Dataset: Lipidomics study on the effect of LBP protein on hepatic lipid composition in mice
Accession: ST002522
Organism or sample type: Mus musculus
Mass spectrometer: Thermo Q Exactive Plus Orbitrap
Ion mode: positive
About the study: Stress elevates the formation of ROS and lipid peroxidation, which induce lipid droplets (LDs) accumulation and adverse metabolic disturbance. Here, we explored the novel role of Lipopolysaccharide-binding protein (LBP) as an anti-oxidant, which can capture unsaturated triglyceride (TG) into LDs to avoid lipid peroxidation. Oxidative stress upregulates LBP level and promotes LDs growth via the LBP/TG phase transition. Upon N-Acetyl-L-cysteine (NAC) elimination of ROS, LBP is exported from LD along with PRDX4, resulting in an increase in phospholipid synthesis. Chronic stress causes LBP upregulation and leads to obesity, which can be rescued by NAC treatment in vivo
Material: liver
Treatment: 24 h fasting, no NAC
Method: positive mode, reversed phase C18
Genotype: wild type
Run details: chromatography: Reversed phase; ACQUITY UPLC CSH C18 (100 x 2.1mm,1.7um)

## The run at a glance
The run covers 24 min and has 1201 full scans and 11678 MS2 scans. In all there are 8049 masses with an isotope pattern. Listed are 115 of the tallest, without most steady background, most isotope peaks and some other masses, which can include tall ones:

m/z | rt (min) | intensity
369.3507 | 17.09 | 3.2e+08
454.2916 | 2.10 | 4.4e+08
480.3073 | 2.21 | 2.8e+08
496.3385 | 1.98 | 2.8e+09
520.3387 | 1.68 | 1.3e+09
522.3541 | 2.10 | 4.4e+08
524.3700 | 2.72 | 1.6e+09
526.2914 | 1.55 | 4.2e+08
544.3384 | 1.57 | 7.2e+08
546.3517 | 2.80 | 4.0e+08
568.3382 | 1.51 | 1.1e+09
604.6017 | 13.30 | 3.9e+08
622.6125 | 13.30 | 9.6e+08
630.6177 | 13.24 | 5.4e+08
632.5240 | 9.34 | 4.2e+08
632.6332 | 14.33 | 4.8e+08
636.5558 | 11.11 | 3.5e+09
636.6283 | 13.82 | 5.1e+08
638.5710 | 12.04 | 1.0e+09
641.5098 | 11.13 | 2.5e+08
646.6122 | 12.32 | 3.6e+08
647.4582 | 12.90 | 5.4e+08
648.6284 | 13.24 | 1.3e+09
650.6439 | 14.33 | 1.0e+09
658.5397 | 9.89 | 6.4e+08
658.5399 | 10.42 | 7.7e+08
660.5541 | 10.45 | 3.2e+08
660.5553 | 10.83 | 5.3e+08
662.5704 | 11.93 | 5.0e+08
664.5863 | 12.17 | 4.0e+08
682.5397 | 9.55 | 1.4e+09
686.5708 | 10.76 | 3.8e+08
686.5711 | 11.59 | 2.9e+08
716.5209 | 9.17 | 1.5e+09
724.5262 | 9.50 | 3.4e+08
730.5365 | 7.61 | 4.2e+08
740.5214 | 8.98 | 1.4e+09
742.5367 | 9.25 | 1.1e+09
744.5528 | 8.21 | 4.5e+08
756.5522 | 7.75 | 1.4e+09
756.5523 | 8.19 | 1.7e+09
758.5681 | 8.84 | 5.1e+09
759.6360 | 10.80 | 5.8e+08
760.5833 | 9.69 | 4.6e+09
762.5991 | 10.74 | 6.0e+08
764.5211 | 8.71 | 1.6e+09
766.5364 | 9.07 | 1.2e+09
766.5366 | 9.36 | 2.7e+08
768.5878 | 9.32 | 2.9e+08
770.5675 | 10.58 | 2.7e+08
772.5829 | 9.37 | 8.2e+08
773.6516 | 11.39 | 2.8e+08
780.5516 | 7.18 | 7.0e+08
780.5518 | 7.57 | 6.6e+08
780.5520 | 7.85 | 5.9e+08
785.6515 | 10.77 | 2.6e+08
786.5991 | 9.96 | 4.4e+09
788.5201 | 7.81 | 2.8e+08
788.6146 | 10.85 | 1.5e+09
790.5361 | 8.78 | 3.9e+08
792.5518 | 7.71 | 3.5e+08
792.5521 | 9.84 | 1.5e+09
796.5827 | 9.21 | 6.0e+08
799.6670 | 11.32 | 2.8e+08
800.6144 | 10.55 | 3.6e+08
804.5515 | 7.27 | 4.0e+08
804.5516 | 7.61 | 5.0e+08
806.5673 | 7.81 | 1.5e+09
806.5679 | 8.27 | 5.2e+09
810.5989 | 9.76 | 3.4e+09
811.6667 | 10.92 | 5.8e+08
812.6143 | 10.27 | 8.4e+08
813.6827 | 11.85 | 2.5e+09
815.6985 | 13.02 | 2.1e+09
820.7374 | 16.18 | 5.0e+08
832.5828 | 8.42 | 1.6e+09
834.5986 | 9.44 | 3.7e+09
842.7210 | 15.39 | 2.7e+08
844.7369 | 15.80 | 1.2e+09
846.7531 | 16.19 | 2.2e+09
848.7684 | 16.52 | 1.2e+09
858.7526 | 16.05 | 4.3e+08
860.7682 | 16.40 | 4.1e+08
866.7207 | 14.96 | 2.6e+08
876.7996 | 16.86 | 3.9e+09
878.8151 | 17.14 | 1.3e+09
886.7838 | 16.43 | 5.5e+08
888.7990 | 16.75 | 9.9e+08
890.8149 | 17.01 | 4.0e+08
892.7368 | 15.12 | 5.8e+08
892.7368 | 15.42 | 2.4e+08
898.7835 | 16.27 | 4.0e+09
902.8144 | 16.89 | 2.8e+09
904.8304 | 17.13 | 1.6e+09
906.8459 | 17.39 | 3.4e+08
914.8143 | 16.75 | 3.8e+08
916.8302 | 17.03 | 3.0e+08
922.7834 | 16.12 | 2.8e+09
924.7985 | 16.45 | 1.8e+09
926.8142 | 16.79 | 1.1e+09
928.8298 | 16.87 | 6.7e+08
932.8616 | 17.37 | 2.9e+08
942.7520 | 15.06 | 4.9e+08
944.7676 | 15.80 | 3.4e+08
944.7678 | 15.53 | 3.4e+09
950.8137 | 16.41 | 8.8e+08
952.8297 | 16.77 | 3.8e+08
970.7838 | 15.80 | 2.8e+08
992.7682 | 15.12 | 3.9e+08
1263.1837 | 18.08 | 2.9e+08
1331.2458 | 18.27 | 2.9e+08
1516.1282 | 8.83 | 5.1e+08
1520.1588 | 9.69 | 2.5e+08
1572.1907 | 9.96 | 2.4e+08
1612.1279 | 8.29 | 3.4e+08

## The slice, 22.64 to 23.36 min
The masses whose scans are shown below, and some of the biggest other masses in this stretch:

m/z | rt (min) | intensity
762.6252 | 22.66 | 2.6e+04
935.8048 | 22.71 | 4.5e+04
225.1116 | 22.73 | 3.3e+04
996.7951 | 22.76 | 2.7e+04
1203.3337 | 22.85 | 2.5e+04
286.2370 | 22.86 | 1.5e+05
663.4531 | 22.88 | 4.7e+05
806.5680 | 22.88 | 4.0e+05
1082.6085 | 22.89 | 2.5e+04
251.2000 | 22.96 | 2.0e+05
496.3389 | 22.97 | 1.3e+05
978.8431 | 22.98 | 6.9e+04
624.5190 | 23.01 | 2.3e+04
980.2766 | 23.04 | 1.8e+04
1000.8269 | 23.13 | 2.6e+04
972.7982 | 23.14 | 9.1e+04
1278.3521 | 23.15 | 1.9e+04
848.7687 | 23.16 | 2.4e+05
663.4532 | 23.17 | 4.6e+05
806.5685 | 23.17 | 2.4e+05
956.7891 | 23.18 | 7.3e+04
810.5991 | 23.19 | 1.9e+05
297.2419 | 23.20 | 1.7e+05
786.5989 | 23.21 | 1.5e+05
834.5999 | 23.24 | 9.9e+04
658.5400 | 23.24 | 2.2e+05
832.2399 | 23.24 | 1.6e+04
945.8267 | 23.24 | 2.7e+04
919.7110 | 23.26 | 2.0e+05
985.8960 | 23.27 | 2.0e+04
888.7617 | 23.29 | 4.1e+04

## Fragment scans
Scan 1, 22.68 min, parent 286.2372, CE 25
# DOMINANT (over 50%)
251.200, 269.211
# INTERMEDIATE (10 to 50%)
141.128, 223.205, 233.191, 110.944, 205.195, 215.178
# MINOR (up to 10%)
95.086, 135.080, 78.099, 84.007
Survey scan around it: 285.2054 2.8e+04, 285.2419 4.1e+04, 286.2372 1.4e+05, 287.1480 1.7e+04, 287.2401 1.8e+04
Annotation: C16H32NO3+; most likely C16H28O3 as [M+NH4]+. No structure assigned. (p = 0.84).
Peaks:
  269.211 C16H29O3+ loss of NH3
  251.200 C16H27O2+ loss of H2O + NH3
  233.191 C16H25O+ loss of 2 H2O + NH3
  223.205 C15H27O+ loss of CH5NO2
  205.195 C15H25+
  141.128 C9H17O+
  135.080 C9H11O+
  95.086 C7H11+

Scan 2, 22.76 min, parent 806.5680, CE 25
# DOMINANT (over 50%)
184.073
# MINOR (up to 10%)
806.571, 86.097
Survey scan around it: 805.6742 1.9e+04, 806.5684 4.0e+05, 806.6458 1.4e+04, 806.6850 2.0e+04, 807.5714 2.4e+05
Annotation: Lipid PC 38:6 (C46H80NO8P, [M+H]+); chains and positions are not fixed. (p = 0.96).
Peaks:
  806.571 C46H81NO8P+ (precursor)
  184.073 C5H15NO4P+
  86.097 C5H12N+

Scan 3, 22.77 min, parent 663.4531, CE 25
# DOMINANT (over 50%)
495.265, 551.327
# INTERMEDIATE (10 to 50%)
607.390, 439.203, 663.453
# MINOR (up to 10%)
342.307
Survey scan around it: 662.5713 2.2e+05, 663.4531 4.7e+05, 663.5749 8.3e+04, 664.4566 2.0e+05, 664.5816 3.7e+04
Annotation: C42H63O4P, seen as [M+H]+. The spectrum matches Tris(2,4-di-tert-butylphenyl)phosphate, CC(C)(C)c1ccc(OP(=O)(Oc2ccc(C(C)(C)C)cc2C(C)(C)C)Oc2ccc(C(C)(C)C)cc2C(C)(C)C)c(C(C)(C)C)c1 (MSI level 2).
Peaks:
  663.453 C42H64O4P+ (precursor)
  607.390 C38H56O4P+ loss of C4H8
  551.327 C34H48O4P+
  495.265 C30H40O4P+
  439.203 C26H32O4P+

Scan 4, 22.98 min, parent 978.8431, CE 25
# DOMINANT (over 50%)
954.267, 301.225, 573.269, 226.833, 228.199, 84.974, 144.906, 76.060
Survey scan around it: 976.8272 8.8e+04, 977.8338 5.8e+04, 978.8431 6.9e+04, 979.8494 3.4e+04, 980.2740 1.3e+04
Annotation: Ion formula probably C63H112NO6+. This scan alone may not settle the call. Much of the strong signal is not assigned to this ion.

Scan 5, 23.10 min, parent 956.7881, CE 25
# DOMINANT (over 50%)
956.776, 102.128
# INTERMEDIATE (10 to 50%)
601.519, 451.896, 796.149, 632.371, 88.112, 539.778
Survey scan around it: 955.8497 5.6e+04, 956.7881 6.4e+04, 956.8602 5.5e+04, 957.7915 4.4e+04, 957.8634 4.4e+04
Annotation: By mass alone: 102.128 C6H16N+, 88.112 C5H14N+.

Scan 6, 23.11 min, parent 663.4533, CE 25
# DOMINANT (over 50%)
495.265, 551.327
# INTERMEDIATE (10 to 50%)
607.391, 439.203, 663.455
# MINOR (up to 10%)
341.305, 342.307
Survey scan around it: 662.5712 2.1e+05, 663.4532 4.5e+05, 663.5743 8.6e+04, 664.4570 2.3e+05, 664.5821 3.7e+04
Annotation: [M+H]+, C42H63O4P, c1cc(OP(=O)(Oc2ccc(C(C)(C)C)cc2C(C)(C)C)Oc2ccc(C(C)(C)C)cc2C(C)(C)C)c(C(C)(C)C)cc1C(C)(C)C, Tris(2,4-di-tert-butylphenyl)phosphate [level 2].
Peaks:
  663.455 C42H64O4P+ (precursor)
  607.391 C38H56O4P+ loss of C4H8
  551.327 C34H48O4P+
  495.265 C30H40O4P+
  439.203 C26H32O4P+

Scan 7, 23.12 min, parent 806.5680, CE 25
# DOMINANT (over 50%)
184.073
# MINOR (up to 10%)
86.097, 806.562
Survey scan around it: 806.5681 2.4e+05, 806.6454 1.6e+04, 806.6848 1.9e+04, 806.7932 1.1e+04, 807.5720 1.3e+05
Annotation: PC 38:6, C46H80NO8P, [M+H]+; phosphatidylcholine by its class-specific fragments.
Peaks:
  806.562 C46H81NO8P+ (precursor)
  184.073 C5H15NO4P+
  86.097 C5H12N+

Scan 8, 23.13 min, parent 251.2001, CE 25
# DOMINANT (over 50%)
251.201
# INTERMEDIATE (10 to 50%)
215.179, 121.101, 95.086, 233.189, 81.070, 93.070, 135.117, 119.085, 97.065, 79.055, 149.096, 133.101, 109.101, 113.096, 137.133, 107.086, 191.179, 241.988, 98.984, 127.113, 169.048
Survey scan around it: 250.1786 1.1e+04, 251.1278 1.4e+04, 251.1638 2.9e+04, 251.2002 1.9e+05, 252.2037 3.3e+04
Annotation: The ion is C16H27O2+. (p = 1.00).
Peaks:
  251.201 C16H27O2+ (precursor)
  233.189 C16H25O+ loss of H2O
  215.179 C16H23+ loss of 2 H2O
  191.179 C14H23+ loss of C2H4O2
  149.096 C10H13O+
  137.133 C10H17+
  135.117 C10H15+
  133.101 C10H13+
  127.113 C8H15O+
  121.101 C9H13+
  119.085 C9H11+
  113.096 C7H13O+
  109.101 C8H13+
  107.086 C8H11+
  97.065 C6H9O+
  95.086 C7H11+
  93.070 C7H9+
  81.070 C6H9+
  79.055 C6H7+

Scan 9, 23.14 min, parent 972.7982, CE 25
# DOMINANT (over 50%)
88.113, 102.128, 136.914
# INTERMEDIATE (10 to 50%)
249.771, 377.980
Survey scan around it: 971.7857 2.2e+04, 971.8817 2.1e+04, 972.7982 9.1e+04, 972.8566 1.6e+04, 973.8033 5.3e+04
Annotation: Ion formula probably C61H107NNaO6+. Another ion of the same compound would help confirm this. (p = 0.79).
Peaks:
  102.128 C6H16N+
  88.113 C5H14N+

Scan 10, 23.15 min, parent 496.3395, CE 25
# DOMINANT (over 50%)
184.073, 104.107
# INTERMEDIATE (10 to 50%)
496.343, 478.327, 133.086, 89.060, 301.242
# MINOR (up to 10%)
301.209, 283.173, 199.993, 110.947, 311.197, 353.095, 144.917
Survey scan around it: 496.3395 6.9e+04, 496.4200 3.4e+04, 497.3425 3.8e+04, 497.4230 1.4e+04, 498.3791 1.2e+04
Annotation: [M+H]+ of LPC 16:0, C24H50NO7P (rule-based lipid annotation).
Peaks:
  496.343 C24H51NO7P+ (precursor)
  184.073 C5H15NO4P+
  104.107 C5H14NO+

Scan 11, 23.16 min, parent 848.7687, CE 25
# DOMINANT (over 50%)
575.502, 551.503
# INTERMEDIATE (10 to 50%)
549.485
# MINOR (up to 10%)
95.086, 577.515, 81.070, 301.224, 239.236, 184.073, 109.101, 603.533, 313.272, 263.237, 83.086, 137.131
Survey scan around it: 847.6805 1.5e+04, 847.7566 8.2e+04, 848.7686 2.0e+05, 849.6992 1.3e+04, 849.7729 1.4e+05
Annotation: Lipid: TG 50:2 (C53H98O6, [M+NH4]+).
Peaks:
  603.533 C39H71O4+
  575.502 C37H67O4+
  551.503 C35H67O4+
  263.237 C18H31O+
  239.236 C16H31O+
  109.101 C8H13+
  95.086 C7H11+
  81.070 C6H9+

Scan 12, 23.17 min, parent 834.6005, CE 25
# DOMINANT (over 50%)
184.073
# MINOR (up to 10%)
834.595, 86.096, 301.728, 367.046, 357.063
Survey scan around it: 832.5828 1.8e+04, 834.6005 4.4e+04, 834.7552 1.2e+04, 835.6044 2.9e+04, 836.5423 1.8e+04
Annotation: Level 3: PC 40:6 | C48H84NO8P | [M+H]+.
Peaks:
  834.595 C48H85NO8P+ (precursor)
  184.073 C5H15NO4P+
  86.096 C5H12N+

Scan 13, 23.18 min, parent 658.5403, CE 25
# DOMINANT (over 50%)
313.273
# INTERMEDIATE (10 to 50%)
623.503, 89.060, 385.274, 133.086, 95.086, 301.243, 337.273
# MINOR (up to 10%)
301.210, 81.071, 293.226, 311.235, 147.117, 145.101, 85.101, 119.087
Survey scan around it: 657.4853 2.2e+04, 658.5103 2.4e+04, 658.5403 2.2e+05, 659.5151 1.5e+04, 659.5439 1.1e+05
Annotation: Lipid: DG 16:0_22:6 (C41H68O5, [M+NH4]+).
Peaks:
  623.503 C41H67O4+ loss of H2O + NH3
  385.274 C25H37O3+
  337.273 C21H37O3+
  313.273 C19H37O3+
  293.226 C22H29+
  147.117 C11H15+
  145.101 C11H13+
  119.087 C9H11+
  95.086 C7H11+
  85.101 C6H13+
  81.071 C6H9+

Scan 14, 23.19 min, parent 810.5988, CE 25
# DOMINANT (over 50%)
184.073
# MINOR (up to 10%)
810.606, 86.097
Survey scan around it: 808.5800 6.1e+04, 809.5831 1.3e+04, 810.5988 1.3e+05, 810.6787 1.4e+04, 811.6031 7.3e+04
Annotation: Fragments are those of a phosphatidylcholine. Mass fits PC 38:4, C46H84NO8P, as [M+H]+.
Peaks:
  810.606 C46H85NO8P+ (precursor)
  184.073 C5H15NO4P+

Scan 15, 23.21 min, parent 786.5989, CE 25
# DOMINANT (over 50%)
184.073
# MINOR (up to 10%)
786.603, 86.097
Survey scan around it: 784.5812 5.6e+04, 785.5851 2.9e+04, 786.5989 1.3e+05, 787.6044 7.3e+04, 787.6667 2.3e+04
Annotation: phosphatidylcholine; PC 36:2; C44H84NO8P; [M+H]+.
Peaks:
  786.603 C44H85NO8P+ (precursor)
  184.073 C5H15NO4P+
  86.097 C5H12N+

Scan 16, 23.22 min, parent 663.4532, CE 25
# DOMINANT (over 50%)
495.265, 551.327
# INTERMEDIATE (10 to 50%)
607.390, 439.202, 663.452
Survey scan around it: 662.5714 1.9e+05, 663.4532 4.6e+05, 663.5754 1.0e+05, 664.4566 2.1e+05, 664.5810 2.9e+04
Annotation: [M+H]+, C42H63O4P, CC(C)(C)c1ccc(OP(=O)(Oc2ccc(C(C)(C)C)cc2C(C)(C)C)Oc2ccc(C(C)(C)C)cc2C(C)(C)C)c(C(C)(C)C)c1, Tris(2,4-di-tert-butylphenyl)phosphate [level 2].
Peaks:
  663.452 C42H64O4P+ (precursor)
  607.390 C38H56O4P+ loss of C4H8
  551.327 C34H48O4P+
  495.265 C30H40O4P+

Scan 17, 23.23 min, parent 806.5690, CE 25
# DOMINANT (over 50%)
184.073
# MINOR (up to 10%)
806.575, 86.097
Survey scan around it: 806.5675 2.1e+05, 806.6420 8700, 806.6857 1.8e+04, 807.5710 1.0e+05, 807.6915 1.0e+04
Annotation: Level 3: PC 38:6 | C46H80NO8P | [M+H]+. Only the total of carbons and double bonds is known.
Peaks:
  806.575 C46H81NO8P+ (precursor)
  184.073 C5H15NO4P+
  86.097 C5H12N+

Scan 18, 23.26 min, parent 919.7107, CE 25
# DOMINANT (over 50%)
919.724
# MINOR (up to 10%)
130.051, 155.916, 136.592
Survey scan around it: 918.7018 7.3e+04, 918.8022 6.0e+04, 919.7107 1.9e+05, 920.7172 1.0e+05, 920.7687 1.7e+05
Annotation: Ion formula probably C55H101KNaO6+. Another ion of the same compound would help confirm this.

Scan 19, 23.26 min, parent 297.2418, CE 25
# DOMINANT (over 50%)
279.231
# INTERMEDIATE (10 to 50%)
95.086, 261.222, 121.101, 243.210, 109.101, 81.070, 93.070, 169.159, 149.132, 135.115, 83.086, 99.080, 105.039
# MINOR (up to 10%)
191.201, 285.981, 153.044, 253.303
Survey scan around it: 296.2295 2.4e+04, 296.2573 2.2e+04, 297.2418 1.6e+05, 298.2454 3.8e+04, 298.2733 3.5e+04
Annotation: The ion is C18H33O3+. (p = 1.00).
Peaks:
  279.231 C18H31O2+ loss of H2O
  261.222 C18H29O+ loss of 2 H2O
  169.159 C11H21O+
  149.132 C11H17+
  121.101 C9H13+
  109.101 C8H13+
  99.080 C6H11O+
  95.086 C7H11+
  93.070 C7H9+
  83.086 C6H11+
  81.070 C6H9+

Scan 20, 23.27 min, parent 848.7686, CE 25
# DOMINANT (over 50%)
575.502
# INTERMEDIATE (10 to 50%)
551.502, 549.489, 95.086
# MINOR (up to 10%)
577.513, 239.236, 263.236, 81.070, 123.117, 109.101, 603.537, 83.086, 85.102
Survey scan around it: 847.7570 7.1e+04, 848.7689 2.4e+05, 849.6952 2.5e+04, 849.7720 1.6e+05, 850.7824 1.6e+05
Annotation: Level 3: TG 50:2 | C53H98O6 | [M+NH4]+. Only the total of carbons and double bonds is known.
Peaks:
  575.502 C37H67O4+
  551.502 C35H67O4+
  549.489 C35H65O4+
  123.117 C9H15+
  109.101 C8H13+
  95.086 C7H11+
  81.070 C6H9+

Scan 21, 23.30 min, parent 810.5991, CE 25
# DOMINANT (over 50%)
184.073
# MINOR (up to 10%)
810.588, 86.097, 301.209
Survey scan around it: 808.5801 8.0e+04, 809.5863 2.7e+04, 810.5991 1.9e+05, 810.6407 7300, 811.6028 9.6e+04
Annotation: Lipid: PC 38:4 (C46H84NO8P, [M+H]+).
Peaks:
  184.073 C5H15NO4P+
  86.097 C5H12N+

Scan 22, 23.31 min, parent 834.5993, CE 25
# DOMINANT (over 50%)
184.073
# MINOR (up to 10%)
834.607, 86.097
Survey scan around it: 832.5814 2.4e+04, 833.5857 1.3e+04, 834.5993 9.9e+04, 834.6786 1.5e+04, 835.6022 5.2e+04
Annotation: [M+H]+ of PC 40:6, C48H84NO8P (rule-based lipid annotation).
Peaks:
  834.607 C48H85NO8P+ (precursor)
  184.073 C5H15NO4P+

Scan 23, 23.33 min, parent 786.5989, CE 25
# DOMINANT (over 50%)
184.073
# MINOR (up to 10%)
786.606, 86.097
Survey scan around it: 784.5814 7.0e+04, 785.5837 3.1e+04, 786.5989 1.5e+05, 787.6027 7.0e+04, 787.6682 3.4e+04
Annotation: Level 3: PC 36:2 | C44H84NO8P | [M+H]+.
Peaks:
  786.606 C44H85NO8P+ (precursor)
  184.073 C5H15NO4P+

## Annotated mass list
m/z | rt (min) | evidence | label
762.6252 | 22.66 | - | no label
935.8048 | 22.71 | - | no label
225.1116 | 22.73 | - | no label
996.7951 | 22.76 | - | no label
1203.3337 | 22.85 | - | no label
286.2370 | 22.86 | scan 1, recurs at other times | probably C16H28O3 [M+NH4]+ (perhaps background, or a peak's tail)
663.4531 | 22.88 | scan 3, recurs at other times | putatively Tris(2,4-di-tert-butylphenyl)phosphate, C42H63O4P [M+H]+, usually a lab contaminant (perhaps background, or a peak's tail)
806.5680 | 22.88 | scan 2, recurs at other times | PC 38:6, C46H80NO8P [M+H]+ (perhaps background, or a peak's tail)
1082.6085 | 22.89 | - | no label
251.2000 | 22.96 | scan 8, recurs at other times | C16H27O2+ (perhaps background, or a peak's tail)
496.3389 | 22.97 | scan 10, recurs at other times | LPC 16:0, C24H50NO7P [M+H]+ (perhaps background, or a peak's tail)
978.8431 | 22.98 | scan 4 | tentatively C63H112NO6+ (the spectrum may be mixed)
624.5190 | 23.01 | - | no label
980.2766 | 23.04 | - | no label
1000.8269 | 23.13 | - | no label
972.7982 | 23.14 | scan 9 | tentatively C61H107NNaO6+
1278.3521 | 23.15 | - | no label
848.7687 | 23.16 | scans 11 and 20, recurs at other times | TG 50:2, C53H98O6 [M+NH4]+ (perhaps background, or a peak's tail)
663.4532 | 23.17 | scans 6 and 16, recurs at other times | putatively Tris(2,4-di-tert-butylphenyl)phosphate, C42H63O4P [M+H]+, usually a lab contaminant (perhaps background, or a peak's tail)
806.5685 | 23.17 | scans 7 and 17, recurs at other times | PC 38:6, C46H80NO8P [M+H]+ (perhaps background, or a peak's tail)
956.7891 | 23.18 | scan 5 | no label
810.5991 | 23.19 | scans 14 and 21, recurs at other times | PC 38:4, C46H84NO8P [M+H]+ (perhaps background, or a peak's tail)
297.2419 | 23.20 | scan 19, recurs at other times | C18H33O3+ (perhaps background, or a peak's tail)
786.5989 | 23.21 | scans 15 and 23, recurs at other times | PC 36:2, C44H84NO8P [M+H]+ (perhaps background, or a peak's tail)
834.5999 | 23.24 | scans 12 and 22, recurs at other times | PC 40:6, C48H84NO8P [M+H]+ (perhaps background, or a peak's tail)
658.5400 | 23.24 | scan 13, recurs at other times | DG 16:0_22:6, C41H68O5 [M+NH4]+ (perhaps background, or a peak's tail)
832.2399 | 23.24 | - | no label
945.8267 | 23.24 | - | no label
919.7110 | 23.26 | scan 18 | tentatively C55H101KNaO6+
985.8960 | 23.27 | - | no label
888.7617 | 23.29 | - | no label